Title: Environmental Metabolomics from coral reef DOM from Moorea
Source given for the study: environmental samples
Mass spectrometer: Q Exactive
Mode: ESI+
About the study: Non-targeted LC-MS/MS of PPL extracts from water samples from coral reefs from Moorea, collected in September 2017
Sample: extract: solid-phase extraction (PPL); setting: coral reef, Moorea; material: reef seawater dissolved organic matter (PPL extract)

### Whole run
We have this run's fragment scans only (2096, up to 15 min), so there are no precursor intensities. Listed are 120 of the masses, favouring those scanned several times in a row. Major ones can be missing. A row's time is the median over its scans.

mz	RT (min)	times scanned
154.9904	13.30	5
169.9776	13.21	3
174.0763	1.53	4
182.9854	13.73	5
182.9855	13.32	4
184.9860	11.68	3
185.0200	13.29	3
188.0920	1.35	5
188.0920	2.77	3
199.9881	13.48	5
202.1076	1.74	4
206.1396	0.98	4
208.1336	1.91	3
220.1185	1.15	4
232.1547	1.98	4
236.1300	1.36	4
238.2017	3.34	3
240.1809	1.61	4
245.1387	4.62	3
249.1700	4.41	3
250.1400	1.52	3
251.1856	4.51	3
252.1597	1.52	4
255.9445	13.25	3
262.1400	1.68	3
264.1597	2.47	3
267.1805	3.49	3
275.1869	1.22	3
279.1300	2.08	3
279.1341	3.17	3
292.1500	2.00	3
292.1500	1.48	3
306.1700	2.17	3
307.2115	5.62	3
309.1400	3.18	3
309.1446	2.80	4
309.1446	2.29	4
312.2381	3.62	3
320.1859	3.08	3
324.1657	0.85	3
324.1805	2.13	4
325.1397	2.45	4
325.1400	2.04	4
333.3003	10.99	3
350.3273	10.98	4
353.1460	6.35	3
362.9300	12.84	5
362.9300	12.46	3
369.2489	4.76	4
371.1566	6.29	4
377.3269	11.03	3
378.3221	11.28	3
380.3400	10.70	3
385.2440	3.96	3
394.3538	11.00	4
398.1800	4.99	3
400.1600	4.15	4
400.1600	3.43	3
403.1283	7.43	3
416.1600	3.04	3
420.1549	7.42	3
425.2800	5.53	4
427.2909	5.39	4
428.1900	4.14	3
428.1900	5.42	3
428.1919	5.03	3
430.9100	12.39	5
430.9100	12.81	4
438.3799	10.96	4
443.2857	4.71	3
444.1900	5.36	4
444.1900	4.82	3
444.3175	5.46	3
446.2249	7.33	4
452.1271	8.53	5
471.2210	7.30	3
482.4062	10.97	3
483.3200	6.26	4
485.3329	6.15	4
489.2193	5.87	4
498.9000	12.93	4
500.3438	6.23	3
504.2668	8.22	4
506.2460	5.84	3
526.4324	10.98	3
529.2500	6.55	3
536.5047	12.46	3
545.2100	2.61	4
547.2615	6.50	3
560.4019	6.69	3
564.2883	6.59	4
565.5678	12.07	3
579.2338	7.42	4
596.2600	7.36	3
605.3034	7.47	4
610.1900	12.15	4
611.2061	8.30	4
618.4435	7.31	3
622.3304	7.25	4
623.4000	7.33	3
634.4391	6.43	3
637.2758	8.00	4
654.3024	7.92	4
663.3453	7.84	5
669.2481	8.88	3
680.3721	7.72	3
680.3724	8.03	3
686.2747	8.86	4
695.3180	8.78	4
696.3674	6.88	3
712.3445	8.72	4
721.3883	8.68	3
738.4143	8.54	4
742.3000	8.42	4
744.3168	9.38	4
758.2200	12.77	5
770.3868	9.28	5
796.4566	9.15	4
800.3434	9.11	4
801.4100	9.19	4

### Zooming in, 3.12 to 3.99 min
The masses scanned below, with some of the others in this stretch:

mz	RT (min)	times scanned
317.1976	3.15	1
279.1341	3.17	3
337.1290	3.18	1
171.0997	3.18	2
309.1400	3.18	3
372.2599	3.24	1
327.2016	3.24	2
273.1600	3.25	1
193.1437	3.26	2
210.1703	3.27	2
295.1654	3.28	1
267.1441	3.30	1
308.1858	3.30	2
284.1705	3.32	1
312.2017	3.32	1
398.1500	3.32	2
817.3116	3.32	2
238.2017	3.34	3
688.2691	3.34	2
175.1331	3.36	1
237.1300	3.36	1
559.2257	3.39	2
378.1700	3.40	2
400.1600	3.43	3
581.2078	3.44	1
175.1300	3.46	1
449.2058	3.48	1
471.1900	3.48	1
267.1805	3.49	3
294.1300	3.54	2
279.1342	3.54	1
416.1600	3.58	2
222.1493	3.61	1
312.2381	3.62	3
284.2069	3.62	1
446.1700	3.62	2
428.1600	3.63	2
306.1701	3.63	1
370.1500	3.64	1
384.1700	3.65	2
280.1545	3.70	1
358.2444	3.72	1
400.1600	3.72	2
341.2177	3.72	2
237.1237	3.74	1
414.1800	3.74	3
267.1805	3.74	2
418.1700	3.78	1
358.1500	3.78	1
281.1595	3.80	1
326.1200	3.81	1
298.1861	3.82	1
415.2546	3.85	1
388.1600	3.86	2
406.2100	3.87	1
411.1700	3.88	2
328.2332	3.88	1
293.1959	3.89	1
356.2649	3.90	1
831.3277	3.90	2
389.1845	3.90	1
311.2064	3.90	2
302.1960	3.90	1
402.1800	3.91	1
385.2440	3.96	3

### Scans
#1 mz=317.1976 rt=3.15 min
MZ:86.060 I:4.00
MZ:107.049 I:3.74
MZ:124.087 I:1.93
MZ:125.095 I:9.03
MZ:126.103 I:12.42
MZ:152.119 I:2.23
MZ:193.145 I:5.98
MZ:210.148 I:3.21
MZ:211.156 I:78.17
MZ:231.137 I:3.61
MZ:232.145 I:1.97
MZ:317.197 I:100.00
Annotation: Candidate ion formulas, none certain: C17H25N4O2+, score 0.73. Top candidate: [M+H]+ of C17H24N4O2. Assuming C17H25N4O2+: fragment formulas: 211.156 C10H19N4O+, 193.145 C10H17N4+, 126.103 C6H12N3+, 107.049 C7H7O+, 86.060 C4H8NO+.

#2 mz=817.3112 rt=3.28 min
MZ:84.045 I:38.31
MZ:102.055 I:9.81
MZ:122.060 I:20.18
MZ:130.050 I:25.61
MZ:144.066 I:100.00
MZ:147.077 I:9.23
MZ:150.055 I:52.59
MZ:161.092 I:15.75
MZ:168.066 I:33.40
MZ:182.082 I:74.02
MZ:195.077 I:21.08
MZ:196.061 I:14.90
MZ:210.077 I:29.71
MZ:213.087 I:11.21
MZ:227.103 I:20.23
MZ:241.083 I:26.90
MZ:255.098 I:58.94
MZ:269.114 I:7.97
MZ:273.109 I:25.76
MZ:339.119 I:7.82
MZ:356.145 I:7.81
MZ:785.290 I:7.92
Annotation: By mass alone: 168.066 C8H10NO3+, 161.092 C6H13N2O3+, 147.077 C5H11N2O3+, 144.066 C6H10NO3+, 130.050 C5H8NO3+, 122.060 C7H8NO+, 102.055 C4H8NO2+, 84.045 C4H6NO+.

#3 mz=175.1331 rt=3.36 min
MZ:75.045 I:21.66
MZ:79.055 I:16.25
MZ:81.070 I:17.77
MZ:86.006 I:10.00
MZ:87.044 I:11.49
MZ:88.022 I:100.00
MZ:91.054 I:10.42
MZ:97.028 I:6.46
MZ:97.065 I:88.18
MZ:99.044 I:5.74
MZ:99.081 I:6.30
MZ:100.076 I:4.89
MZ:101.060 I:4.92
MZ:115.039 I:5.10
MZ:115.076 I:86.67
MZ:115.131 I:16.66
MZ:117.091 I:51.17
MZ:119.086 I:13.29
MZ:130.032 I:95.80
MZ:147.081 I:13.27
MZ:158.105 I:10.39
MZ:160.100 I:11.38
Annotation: C9H19O3+; most likely C9H18O3 as [M+H]+. No structure assigned. Confidence 0.77.
Peak formulas, by exact mass:
m/z 75.045 C3H7O2+
m/z 79.055 C6H7+
m/z 81.070 C6H9+
m/z 87.044 C4H7O2+ (C5H12O lost)
m/z 91.054 C7H7+
m/z 97.065 C6H9O+
m/z 99.081 C6H11O+ (C3H8O2 lost)
m/z 101.060 C5H9O2+ (C4H10O lost)
m/z 115.076 C6H11O2+ (C3H8O lost)
m/z 117.091 C6H13O2+ (C3H6O lost)

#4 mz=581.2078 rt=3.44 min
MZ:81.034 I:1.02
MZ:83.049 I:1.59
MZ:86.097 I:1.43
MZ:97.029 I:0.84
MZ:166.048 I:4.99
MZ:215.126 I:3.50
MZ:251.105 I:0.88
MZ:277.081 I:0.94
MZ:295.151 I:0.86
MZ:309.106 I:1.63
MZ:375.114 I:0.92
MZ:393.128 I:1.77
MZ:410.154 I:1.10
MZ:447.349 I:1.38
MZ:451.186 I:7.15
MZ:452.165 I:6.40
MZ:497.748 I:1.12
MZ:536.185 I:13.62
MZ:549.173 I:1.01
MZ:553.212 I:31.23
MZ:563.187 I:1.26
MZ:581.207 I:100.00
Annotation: C23H34N4NaO12+; most likely C23H34N4O12 as [M+Na]+. No structure assigned. This ion alone may not settle the call. Confidence 0.84.
Peak formulas, by exact mass:
m/z 83.049 C5H7O+
m/z 86.097 C5H12N+
m/z 166.048 C6H9NNaO3+
m/z 309.106 C12H18N2NaO6+
m/z 393.128 C16H22N2NaO8+
m/z 451.186 C22H29NO9+•
m/z 452.165 C18H27N3NaO9+
m/z 536.185 C22H31N3NaO11+ (CH3NO lost)
m/z 553.212 C22H34N4NaO11+ (CO lost)
m/z 581.207 C23H34N4NaO12+ (precursor)

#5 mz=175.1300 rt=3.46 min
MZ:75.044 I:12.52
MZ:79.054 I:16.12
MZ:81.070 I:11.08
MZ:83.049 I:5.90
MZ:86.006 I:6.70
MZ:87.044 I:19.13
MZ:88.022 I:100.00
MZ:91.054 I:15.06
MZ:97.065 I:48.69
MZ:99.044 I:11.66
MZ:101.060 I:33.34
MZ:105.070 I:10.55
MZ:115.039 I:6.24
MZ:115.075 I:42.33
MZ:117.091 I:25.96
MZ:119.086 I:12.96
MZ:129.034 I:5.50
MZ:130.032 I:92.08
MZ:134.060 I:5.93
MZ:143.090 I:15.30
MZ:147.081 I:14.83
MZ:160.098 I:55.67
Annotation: By mass alone: 117.091 C6H13O2+, 115.075 C6H11O2+, 101.060 C5H9O2+.

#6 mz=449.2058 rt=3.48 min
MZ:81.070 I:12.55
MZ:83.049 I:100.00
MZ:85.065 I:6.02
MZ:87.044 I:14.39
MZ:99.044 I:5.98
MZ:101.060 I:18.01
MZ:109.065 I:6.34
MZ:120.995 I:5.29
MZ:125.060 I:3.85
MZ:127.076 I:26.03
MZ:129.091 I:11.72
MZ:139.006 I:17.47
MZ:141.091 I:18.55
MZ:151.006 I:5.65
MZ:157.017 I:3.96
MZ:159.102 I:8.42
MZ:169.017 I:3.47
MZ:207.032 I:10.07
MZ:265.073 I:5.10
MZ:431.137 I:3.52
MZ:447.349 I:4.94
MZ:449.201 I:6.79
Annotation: Best ion formula, uncertain: C17H37O11S+. Confidence 0.68.
Chance of each structure for C17H36O11S [M+H]+:
CC(O)COCC(COCC(C)O)(COCC(C)O)COCC(O)CS(=O)(=O)O (in silico) (0.10)
not listed (0.90)
Peak formulas, by exact mass:
m/z 81.070 C6H9+
m/z 83.049 C5H7O+
m/z 85.065 C5H9O+
m/z 87.044 C4H7O2+
m/z 99.044 C5H7O2+
m/z 101.060 C5H9O2+
m/z 109.065 C7H9O+
m/z 120.995 C3H5O3S+
m/z 127.076 C7H11O2+
m/z 129.091 C7H13O2+
m/z 139.006 C3H7O4S+
m/z 141.091 C8H13O2+
m/z 151.006 C4H7O4S+
m/z 159.102 C8H15O3+
m/z 207.032 C7H11O5S+
m/z 449.201 C17H37O11S+ (precursor)

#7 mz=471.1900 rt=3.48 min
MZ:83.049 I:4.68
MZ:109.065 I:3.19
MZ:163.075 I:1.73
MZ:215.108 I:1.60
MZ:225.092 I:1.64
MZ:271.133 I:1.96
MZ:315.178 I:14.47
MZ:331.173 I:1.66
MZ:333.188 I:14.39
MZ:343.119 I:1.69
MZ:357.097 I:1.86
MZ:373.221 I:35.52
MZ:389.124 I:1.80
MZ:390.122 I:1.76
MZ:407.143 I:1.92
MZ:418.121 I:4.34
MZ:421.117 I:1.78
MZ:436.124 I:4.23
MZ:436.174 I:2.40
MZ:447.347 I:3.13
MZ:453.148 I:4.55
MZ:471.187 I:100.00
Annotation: By mass alone: 109.065 C7H9O+, 83.049 C5H7O+.

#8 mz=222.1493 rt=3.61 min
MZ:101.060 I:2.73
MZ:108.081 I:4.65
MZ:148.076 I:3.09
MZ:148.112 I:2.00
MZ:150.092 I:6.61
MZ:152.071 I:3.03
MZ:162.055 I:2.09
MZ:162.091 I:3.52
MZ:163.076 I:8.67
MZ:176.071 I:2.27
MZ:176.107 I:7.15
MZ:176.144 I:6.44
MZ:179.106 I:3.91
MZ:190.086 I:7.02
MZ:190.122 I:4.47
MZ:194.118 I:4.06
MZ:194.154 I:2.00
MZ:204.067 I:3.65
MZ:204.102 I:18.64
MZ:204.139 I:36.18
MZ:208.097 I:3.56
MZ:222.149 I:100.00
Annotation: Ion formula C13H20NO2+; adduct and structure open. Confidence 0.99.
Peak formulas, by exact mass:
m/z 101.060 C5H9O2+
m/z 108.081 C7H10N+
m/z 148.076 C9H10NO+ (C4H10O lost)
m/z 148.112 C10H14N+ (C3H6O2 lost)
m/z 150.092 C9H12NO+ (C4H8O lost)
m/z 152.071 C8H10NO2+ (C5H10 lost)
m/z 162.091 C10H12NO+ (C3H8O lost)
m/z 163.076 C10H11O2+ (C3H9N lost)
m/z 176.107 C11H14NO+ (C2H6O lost)
m/z 176.144 C12H18N+ (CH2O2 lost)
m/z 194.118 C11H16NO2+ (C2H4 lost)
m/z 194.154 C12H20NO+ (CO lost)
m/z 204.139 C13H18NO+ (H2O lost)
m/z 222.149 C13H20NO2+ (precursor)

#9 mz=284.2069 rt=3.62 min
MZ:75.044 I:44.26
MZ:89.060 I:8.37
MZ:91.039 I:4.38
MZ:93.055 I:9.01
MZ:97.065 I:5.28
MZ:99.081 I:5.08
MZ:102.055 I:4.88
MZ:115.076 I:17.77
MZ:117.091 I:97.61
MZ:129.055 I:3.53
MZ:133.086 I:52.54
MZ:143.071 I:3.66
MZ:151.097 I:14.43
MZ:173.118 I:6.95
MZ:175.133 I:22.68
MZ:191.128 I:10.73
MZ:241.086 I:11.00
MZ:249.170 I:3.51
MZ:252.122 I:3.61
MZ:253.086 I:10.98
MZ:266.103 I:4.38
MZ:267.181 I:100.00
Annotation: C12H30NO6+; most likely C12H26O6 as [M+NH4]+. No structure assigned. Confidence 0.98. Likely class: Glycerolipids.
Chance of each structure for C12H26O6 [M+NH4]+:
CC(CO)OCC(C)OCC(C)OCC(O)CO (0.09)
OCCCOCCCOCCCOCC(O)CO (in silico) (0.09)
3-[2-[2-(2-hydroxypropoxy)propoxy]propoxy]propane-1,2-diol, CC(O)COC(C)COC(C)COCC(O)CO (0.08)
3-[2,3-bis(3-hydroxypropoxy)propoxy]propan-1-ol, OCCCOCC(COCCCO)OCCCO (0.03)
not listed (0.71)
Peak formulas, by exact mass:
m/z 75.044 C3H7O2+
m/z 89.060 C4H9O2+
m/z 91.039 C3H7O3+
m/z 93.055 C3H9O3+
m/z 97.065 C6H9O+
m/z 99.081 C6H11O+
m/z 115.076 C6H11O2+
m/z 117.091 C6H13O2+
m/z 133.086 C6H13O3+
m/z 151.097 C6H15O4+
m/z 173.118 C9H17O3+
m/z 175.133 C9H19O3+
m/z 191.128 C9H19O4+
m/z 267.181 C12H27O6+ (NH3 lost)

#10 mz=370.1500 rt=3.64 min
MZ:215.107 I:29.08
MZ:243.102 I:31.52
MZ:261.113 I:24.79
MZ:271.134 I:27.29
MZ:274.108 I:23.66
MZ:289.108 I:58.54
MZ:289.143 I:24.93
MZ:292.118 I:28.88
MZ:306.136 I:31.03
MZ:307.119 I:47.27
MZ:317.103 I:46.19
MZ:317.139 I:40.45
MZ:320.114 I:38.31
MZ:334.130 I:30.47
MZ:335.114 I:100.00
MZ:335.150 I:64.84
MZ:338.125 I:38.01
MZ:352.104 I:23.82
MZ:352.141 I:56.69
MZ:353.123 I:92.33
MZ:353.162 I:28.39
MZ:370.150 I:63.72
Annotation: Ion formula C17H24NO8+; adduct and structure open. Confidence 0.99.
Peak formulas, by exact mass:
m/z 215.107 C14H15O2+
m/z 243.102 C15H15O3+
m/z 261.113 C15H17O4+
m/z 274.108 C15H16NO4+
m/z 289.108 C16H17O5+
m/z 292.118 C15H18NO5+ (C2H6O3 lost)
m/z 307.119 C16H19O6+ (CH5NO2 lost)
m/z 317.103 C17H17O6+ (2 H2O + NH3 lost)
m/z 320.114 C16H18NO6+
m/z 334.130 C17H20NO6+ (2 H2O lost)
m/z 335.114 C17H19O7+ (H2O + NH3 lost)
m/z 338.125 C16H20NO7+ (CH4O lost)
m/z 352.141 C17H22NO7+ (H2O lost)
m/z 353.123 C17H21O8+ (NH3 lost)
m/z 370.150 C17H24NO8+ (precursor)

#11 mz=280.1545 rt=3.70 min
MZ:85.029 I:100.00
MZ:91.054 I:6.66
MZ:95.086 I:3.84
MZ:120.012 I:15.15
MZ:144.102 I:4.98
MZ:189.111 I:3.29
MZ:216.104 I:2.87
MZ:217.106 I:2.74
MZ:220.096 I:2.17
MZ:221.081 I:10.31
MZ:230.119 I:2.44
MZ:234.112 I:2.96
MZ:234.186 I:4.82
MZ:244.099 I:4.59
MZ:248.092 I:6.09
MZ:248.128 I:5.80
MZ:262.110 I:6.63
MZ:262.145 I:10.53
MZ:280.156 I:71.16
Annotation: Ion formula C15H22NO4+; adduct and structure open. Confidence 1.00. Likely class: Fatty Acyls.
Peak formulas, by exact mass:
m/z 85.029 C4H5O2+
m/z 91.054 C7H7+
m/z 144.102 C7H14NO2+
m/z 221.081 C12H13O4+ (C3H9N lost)
m/z 248.128 C14H18NO3+ (CH4O lost)
m/z 262.145 C15H20NO3+ (H2O lost)
m/z 280.156 C15H22NO4+ (precursor)

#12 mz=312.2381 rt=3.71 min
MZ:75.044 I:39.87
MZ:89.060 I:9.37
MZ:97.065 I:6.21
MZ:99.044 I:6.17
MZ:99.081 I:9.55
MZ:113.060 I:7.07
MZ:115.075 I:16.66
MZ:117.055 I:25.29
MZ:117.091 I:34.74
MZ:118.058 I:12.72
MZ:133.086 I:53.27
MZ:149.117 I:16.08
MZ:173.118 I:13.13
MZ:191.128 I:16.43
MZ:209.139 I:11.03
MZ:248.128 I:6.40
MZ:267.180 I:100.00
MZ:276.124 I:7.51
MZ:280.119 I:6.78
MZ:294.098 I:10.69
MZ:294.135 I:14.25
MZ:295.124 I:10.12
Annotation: Best ion formula, uncertain: C14H34NO6+. A better scan would help confirm this. Confidence 0.70.
Peak formulas, by exact mass:
m/z 75.044 C3H7O2+
m/z 89.060 C4H9O2+
m/z 97.065 C6H9O+
m/z 99.044 C5H7O2+
m/z 99.081 C6H11O+
m/z 113.060 C6H9O2+
m/z 115.075 C6H11O2+
m/z 117.055 C5H9O3+
m/z 117.091 C6H13O2+
m/z 133.086 C6H13O3+
m/z 149.117 C7H17O3+
m/z 209.139 C9H21O5+
m/z 267.180 C12H27O6+ (C2H7N lost)

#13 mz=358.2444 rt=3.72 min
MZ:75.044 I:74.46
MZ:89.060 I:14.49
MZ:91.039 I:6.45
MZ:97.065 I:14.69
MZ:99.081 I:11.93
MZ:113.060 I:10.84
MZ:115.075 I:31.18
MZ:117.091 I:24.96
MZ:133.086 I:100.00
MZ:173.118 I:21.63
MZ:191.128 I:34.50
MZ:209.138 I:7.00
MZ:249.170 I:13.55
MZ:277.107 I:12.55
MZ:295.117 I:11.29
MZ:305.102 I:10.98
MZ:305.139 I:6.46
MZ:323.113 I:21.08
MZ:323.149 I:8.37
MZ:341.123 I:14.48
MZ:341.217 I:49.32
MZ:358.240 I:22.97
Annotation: C15H36NO8+; most likely C15H32O8 as [M+NH4]+. No structure assigned. Confidence 0.98.
Peak formulas, by exact mass:
m/z 75.044 C3H7O2+
m/z 89.060 C4H9O2+
m/z 91.039 C3H7O3+
m/z 97.065 C6H9O+
m/z 99.081 C6H11O+
m/z 113.060 C6H9O2+
m/z 115.075 C6H11O2+
m/z 117.091 C6H13O2+
m/z 133.086 C6H13O3+
m/z 173.118 C9H17O3+
m/z 191.128 C9H19O4+
m/z 209.138 C9H21O5+
m/z 249.170 C12H25O5+
m/z 341.217 C15H33O8+ (NH3 lost)

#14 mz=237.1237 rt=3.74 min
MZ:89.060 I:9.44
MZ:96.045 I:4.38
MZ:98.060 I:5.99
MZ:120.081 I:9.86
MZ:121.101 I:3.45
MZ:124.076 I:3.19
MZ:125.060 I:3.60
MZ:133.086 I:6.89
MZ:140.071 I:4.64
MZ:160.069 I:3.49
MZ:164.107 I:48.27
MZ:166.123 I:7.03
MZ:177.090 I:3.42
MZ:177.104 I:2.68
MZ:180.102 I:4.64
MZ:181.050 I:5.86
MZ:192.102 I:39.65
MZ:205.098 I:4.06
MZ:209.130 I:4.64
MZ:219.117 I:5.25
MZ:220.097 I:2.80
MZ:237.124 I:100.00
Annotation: C12H17N2O3+; most likely C12H16N2O3 as [M+H]+. No structure assigned. Confidence 0.78.
Chance of each structure for C12H16N2O3 [M+H]+:
Hexobarbital, CN1C(=O)NC(=O)C(C)(C2=CCCCC2)C1=O (0.06)
Cyclobarbital, CCC1(C2=CCCCC2)C(=O)NC(=O)NC1=O (0.06)
not listed (0.88)
Peak formulas, by exact mass:
m/z 96.045 C5H6NO+
m/z 98.060 C5H8NO+
m/z 120.081 C8H10N+
m/z 121.101 C9H13+
m/z 124.076 C7H10NO+
m/z 125.060 C7H9O2+
m/z 140.071 C7H10NO2+ (C5H7NO lost)
m/z 164.107 C10H14NO+ (C2H3NO2 lost)
m/z 166.123 C10H16NO+ (C2HNO2 lost)
m/z 180.102 C10H14NO2+ (C2H3NO lost)
m/z 192.102 C11H14NO2+ (CH3NO lost)
m/z 205.098 C11H13N2O2+ (CH4O lost)
m/z 220.097 C12H14NO3+ (NH3 lost)
m/z 237.124 C12H17N2O3+ (precursor)

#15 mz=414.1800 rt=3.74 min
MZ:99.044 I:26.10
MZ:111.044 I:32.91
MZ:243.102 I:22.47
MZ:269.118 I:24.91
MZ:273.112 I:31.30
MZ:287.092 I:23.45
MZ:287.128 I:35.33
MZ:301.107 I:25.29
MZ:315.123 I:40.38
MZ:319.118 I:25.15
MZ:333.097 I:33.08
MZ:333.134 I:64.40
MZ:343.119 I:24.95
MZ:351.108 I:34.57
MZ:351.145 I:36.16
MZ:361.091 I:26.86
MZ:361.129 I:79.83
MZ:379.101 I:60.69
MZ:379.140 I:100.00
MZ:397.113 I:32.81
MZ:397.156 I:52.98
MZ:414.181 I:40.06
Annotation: Likely metal adduct ion. Confidence 0.75.

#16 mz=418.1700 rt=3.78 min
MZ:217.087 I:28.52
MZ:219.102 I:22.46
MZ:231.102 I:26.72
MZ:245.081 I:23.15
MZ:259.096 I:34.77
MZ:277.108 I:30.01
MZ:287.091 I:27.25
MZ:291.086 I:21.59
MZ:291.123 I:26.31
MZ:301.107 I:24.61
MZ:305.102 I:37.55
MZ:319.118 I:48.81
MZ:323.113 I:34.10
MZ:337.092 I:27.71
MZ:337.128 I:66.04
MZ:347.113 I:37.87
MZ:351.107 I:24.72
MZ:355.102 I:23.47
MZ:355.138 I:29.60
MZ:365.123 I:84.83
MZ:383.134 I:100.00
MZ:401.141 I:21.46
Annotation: C18H28NO10+; most likely C18H24O10 as [M+NH4]+. No structure assigned. Confidence 0.94.
Peak formulas, by exact mass:
m/z 217.087 C13H13O3+
m/z 219.102 C13H15O3+
m/z 259.096 C15H15O4+
m/z 277.108 C15H17O5+
m/z 287.091 C16H15O5+
m/z 291.086 C15H15O6+
m/z 291.123 C16H19O5+
m/z 301.107 C17H17O5+
m/z 305.102 C16H17O6+
m/z 319.118 C17H19O6+
m/z 323.113 C16H19O7+
m/z 337.092 C16H17O8+
m/z 337.128 C17H21O7+
m/z 347.113 C18H19O7+
m/z 355.102 C16H19O9+
m/z 365.123 C18H21O8+ (2 H2O + NH3 lost)
m/z 383.134 C18H23O9+ (H2O + NH3 lost)

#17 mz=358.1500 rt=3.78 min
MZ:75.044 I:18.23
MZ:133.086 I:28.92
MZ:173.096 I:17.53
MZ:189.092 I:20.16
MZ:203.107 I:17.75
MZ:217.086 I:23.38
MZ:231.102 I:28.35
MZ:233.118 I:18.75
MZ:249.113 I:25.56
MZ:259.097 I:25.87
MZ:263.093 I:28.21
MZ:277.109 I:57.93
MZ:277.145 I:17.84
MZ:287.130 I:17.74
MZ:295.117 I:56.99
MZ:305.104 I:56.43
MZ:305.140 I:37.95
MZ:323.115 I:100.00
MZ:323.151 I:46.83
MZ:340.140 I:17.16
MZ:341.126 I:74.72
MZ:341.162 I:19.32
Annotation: C16H24NO8+; most likely C16H20O8 as [M+NH4]+. No structure assigned.

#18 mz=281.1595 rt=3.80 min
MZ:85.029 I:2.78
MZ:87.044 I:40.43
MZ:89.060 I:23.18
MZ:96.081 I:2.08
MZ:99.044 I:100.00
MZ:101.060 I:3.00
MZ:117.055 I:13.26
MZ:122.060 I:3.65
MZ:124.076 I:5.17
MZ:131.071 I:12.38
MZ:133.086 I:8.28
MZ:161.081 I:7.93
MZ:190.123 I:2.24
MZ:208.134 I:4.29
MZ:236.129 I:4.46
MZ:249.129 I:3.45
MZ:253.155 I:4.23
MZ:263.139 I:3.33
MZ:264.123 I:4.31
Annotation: C12H25O7+; most likely C12H24O7 as [M+H]+. No structure assigned. Confidence 0.97.
Peak formulas, by exact mass:
m/z 87.044 C4H7O2+
m/z 89.060 C4H9O2+
m/z 99.044 C5H7O2+
m/z 117.055 C5H9O3+
m/z 131.071 C6H11O3+
m/z 133.086 C6H13O3+
m/z 161.081 C7H13O4+

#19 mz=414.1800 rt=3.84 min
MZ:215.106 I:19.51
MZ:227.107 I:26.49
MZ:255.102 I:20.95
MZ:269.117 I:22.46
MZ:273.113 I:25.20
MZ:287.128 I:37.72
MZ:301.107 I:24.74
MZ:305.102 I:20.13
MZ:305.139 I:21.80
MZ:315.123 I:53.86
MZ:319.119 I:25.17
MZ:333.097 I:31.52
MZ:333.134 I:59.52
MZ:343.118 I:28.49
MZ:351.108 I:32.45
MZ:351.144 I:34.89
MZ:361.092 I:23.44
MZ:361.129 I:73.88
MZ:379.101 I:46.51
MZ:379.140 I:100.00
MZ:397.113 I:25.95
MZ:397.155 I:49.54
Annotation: Likely metal adduct ion. Confidence 0.75.

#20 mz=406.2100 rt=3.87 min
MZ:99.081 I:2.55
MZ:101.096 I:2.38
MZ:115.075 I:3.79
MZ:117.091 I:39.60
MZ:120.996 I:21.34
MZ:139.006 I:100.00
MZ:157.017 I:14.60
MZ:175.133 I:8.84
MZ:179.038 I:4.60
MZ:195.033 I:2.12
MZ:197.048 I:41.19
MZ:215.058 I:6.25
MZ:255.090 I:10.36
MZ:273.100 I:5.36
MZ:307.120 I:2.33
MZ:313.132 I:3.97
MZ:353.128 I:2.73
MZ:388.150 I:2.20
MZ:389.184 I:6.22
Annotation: C15H36NO9S+; most likely C15H32O9S as [M+NH4]+. No structure assigned. Confidence 0.95.
Chance of each structure for C15H32O9S [M+NH4]+:
CC(CO)OCC(C)OCC(C)OCC(C)OCC(O)CS(=O)(=O)O (in silico) (0.06)
CC(O)COC(C)COC(C)COC(C)COCC(O)CS(=O)(=O)O (in silico) (0.04)
not listed (0.90)
Peak formulas, by exact mass:
m/z 117.091 C6H13O2+
m/z 120.996 C3H5O3S+
m/z 139.006 C3H7O4S+
m/z 157.017 C3H9O5S+
m/z 175.133 C9H19O3+
m/z 179.038 C6H11O4S+
m/z 197.048 C6H13O5S+
m/z 215.058 C6H15O6S+
m/z 273.100 C9H21O7S+
m/z 389.184 C15H33O9S+ (NH3 lost)

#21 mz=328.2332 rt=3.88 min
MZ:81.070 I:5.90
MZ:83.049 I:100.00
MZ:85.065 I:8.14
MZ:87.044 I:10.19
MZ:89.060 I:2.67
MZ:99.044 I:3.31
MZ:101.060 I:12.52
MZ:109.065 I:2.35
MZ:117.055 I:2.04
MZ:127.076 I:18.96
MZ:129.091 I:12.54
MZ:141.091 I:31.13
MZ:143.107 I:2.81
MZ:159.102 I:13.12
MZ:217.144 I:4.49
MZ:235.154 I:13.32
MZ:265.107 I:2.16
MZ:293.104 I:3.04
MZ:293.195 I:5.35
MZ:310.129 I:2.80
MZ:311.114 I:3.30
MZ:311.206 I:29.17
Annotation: Tentatively CC(O)COCC(CO)(COCC(C)O)COCC(C)O or a related isomer (C14H30O7, [M+NH4]+). Confidence 0.51.
Chance of each structure for C14H30O7 [M+NH4]+:
CC(O)COCC(CO)(COCC(C)O)COCC(C)O (0.27)
OCCCOCC(CO)(COCCCO)COCCCO (0.04)
not listed (0.69)
Peak formulas, by exact mass:
m/z 81.070 C6H9+
m/z 83.049 C5H7O+
m/z 85.065 C5H9O+
m/z 87.044 C4H7O2+
m/z 101.060 C5H9O2+
m/z 127.076 C7H11O2+
m/z 129.091 C7H13O2+
m/z 141.091 C8H13O2+
m/z 159.102 C8H15O3+
m/z 217.144 C11H21O4+
m/z 235.154 C11H23O5+
m/z 293.195 C14H29O6+ (H2O + NH3 lost)
m/z 311.206 C14H31O7+ (NH3 lost)

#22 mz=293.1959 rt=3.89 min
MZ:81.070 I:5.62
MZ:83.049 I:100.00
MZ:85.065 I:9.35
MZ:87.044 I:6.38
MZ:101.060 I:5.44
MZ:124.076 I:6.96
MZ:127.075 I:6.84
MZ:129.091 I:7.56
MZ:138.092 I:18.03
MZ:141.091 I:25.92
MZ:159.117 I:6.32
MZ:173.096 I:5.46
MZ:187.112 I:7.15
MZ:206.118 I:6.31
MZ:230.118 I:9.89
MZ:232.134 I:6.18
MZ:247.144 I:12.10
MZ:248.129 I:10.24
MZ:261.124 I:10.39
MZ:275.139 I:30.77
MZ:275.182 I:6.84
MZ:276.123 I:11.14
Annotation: Elutes with scan 21, and the two masses fit one molecule, C14H30O7, as [M+NH4]+ there and [M+H-H2O]+ here. Going by this scan only: By mass alone: 138.092 C8H12NO+, 129.091 C7H13O2+, 124.076 C7H10NO+, 101.060 C5H9O2+, 87.044 C4H7O2+, 85.065 C5H9O+, 83.049 C5H7O+, 81.070 C6H9+.

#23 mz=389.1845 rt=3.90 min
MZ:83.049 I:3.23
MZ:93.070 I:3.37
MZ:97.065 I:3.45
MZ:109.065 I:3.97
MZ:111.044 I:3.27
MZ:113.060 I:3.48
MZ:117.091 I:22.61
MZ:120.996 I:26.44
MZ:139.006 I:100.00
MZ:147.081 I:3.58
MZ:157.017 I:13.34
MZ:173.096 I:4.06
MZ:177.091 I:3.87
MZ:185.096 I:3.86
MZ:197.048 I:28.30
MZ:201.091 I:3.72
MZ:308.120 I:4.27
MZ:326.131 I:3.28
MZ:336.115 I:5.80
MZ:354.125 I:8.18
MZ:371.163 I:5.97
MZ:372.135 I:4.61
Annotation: Elutes with scan 20, and the two masses fit one molecule, C15H32O9S, as [M+NH4]+ there and [M+H]+ here. That would make the ion C15H33O9S+.
Peak formulas, by exact mass:
m/z 117.091 C6H13O2+
m/z 120.996 C3H5O3S+
m/z 139.006 C3H7O4S+
m/z 157.017 C3H9O5S+
m/z 173.096 C12H13O+
m/z 197.048 C6H13O5S+

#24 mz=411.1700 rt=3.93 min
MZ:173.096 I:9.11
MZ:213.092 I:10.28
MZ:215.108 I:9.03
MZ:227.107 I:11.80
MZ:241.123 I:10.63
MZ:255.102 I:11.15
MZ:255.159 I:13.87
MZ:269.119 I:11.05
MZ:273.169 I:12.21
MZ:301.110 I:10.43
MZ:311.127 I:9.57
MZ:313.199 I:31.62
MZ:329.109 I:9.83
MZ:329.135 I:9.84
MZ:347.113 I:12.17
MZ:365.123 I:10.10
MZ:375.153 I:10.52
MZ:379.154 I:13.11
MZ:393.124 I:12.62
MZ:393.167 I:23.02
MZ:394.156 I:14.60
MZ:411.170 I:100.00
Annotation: No annotation.

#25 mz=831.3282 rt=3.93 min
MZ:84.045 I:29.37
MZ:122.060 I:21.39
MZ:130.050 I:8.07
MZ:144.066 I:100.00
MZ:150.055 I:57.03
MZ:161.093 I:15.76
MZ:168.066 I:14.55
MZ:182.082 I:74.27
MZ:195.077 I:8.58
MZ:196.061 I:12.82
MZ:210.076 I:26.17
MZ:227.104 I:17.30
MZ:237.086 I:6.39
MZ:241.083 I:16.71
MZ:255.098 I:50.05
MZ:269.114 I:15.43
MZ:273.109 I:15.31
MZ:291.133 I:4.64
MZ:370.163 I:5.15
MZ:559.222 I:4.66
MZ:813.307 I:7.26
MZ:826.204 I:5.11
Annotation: Best ion formula, uncertain: C34H51N6O18+. Confidence 0.52.
Peak formulas, by exact mass:
m/z 84.045 C4H6NO+
m/z 122.060 C7H8NO+
m/z 130.050 C5H8NO3+
m/z 144.066 C6H10NO3+
m/z 150.055 C8H8NO2+
m/z 161.093 C6H13N2O3+
m/z 168.066 C8H10NO3+
m/z 182.082 C9H12NO3+
m/z 195.077 C9H11N2O3+
m/z 210.076 C10H12NO4+
m/z 255.098 C11H15N2O5+
m/z 269.114 C12H17N2O5+
m/z 273.109 C11H17N2O6+

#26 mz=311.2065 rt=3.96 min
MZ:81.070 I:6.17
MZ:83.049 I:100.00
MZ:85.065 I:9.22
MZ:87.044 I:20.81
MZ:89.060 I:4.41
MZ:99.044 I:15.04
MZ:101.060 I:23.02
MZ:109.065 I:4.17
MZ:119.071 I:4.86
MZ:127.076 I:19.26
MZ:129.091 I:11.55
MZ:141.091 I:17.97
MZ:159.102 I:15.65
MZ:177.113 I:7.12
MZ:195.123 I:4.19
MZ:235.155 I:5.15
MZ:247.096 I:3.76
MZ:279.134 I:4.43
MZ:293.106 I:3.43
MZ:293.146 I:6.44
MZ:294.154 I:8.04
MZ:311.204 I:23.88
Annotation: Comes out with scan 21, and the two masses fit one molecule, C14H30O7, as [M+NH4]+ there and [M+H]+ here. The ion is then C14H31O7+.
Peak formulas, by exact mass:
m/z 81.070 C6H9+
m/z 83.049 C5H7O+
m/z 85.065 C5H9O+
m/z 87.044 C4H7O2+
m/z 89.060 C4H9O2+
m/z 99.044 C5H7O2+
m/z 101.060 C5H9O2+
m/z 109.065 C7H9O+
m/z 119.071 C5H11O3+
m/z 127.076 C7H11O2+
m/z 129.091 C7H13O2+
m/z 141.091 C8H13O2+
m/z 159.102 C8H15O3+
m/z 177.113 C8H17O4+
m/z 195.123 C8H19O5+
m/z 235.155 C11H23O5+ (C3H8O2 lost)
m/z 311.204 C14H31O7+ (precursor)

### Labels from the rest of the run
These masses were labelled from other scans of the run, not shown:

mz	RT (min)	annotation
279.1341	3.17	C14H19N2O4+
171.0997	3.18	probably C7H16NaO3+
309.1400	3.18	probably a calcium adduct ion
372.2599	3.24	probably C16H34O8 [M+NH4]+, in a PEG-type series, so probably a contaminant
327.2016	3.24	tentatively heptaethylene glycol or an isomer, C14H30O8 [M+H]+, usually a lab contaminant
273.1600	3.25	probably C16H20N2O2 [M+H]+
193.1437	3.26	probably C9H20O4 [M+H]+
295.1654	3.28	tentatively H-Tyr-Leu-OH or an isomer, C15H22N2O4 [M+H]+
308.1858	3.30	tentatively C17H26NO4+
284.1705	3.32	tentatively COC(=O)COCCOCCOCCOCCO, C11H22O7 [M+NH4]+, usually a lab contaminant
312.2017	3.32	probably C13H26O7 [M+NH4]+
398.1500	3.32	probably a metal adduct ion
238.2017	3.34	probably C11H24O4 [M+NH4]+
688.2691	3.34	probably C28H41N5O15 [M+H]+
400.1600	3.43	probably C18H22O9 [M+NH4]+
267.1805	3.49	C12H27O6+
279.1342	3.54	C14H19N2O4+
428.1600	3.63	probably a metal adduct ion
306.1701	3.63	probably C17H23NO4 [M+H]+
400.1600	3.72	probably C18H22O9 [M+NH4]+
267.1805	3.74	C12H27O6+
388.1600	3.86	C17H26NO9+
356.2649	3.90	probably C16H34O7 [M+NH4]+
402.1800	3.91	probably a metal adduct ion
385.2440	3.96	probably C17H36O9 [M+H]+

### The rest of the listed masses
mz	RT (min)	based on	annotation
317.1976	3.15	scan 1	no label
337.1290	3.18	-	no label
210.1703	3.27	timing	probably [M+NH4]+ of the molecule that gives 193.1437 (C9H20O4)
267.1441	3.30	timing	probably [M+H]+ of the molecule that gives 284.1705 (tentatively COC(=O)COCCOCCOCCOCCO), usually a lab contaminant
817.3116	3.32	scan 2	no label
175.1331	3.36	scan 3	probably C9H18O3 [M+H]+
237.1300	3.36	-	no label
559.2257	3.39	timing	probably [M+H]+ of the molecule that gives 581.2078 (C23H34N4O12)
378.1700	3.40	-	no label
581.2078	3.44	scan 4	probably C23H34N4O12 [M+Na]+
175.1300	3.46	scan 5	no label
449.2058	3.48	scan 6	tentatively C17H37O11S+
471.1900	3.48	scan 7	no label
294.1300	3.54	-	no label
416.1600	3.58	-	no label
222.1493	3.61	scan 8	C13H20NO2+
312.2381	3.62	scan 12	tentatively C14H34NO6+
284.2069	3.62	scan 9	probably C12H26O6 [M+NH4]+
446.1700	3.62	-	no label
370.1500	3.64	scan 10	C17H24NO8+
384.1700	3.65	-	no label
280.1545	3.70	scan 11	C15H22NO4+
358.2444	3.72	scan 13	probably C15H32O8 [M+NH4]+
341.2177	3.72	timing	probably [M+H]+ of the molecule that gives 358.2444 (C15H32O8)
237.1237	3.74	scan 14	probably C12H16N2O3 [M+H]+
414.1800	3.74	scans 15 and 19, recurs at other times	probably a metal adduct ion (perhaps background, or a peak's tail)
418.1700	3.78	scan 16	probably C18H24O10 [M+NH4]+
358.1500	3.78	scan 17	probably C16H20O8 [M+NH4]+
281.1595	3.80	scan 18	probably C12H24O7 [M+H]+
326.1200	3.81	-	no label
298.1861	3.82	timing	probably [M+NH4]+ of the molecule that gives 281.1595 (C12H24O7)
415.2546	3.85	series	likely a PEG-type polymer or detergent, in a series 44.026 Da apart in neutral mass
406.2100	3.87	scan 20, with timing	probably [M+NH4]+ of the molecule that gives 389.1845 (C15H32O9S)
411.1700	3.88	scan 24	no label
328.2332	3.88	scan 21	tentatively CC(O)COCC(CO)(COCC(C)O)COCC(C)O or an isomer, C14H30O7 [M+NH4]+, usually a lab contaminant
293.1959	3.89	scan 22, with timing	probably [M+H-H2O]+ of the molecule that gives 328.2332 (tentatively CC(O)COCC(CO)(COCC(C)O)COCC(C)O or an isomer), usually a lab contaminant
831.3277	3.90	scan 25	tentatively C34H51N6O18+
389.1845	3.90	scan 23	probably C15H32O9S [M+H]+
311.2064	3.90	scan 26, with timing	probably [M+H]+ of the molecule that gives 328.2332 (tentatively CC(O)COCC(CO)(COCC(C)O)COCC(C)O or an isomer), usually a lab contaminant
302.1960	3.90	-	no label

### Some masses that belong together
- At 3.26 min, 2 masses probably come from one molecule, C9H20O4: 193.1437 [M+H]+ and 210.1703 [M+NH4]+.
- At 3.32 min, 2 masses probably come from one molecule, tentatively COC(=O)COCCOCCOCCOCCO (C11H22O7), usually a lab contaminant: 284.1705 [M+NH4]+ and 267.1441 [M+H]+.
- At 3.44 min, 2 masses probably come from one molecule, C23H34N4O12: 581.2078 [M+Na]+ and 559.2257 [M+H]+.
- At 3.72 min, 2 masses probably come from one molecule, C15H32O8: 358.2444 [M+NH4]+ and 341.2177 [M+H]+.
- At 3.80 min, 2 masses probably come from one molecule, C12H24O7: 281.1595 [M+H]+ and 298.1861 [M+NH4]+.
- At 3.88 min, 3 masses probably come from one molecule, tentatively CC(O)COCC(CO)(COCC(C)O)COCC(C)O or an isomer (C14H30O7), usually a lab contaminant: 328.2332 [M+NH4]+, 311.2064 [M+H]+ and 293.1959 [M+H-H2O]+.
- At 3.90 min, 2 masses probably come from one molecule, C15H32O9S: 389.1845 [M+H]+ and 406.2100 [M+NH4]+.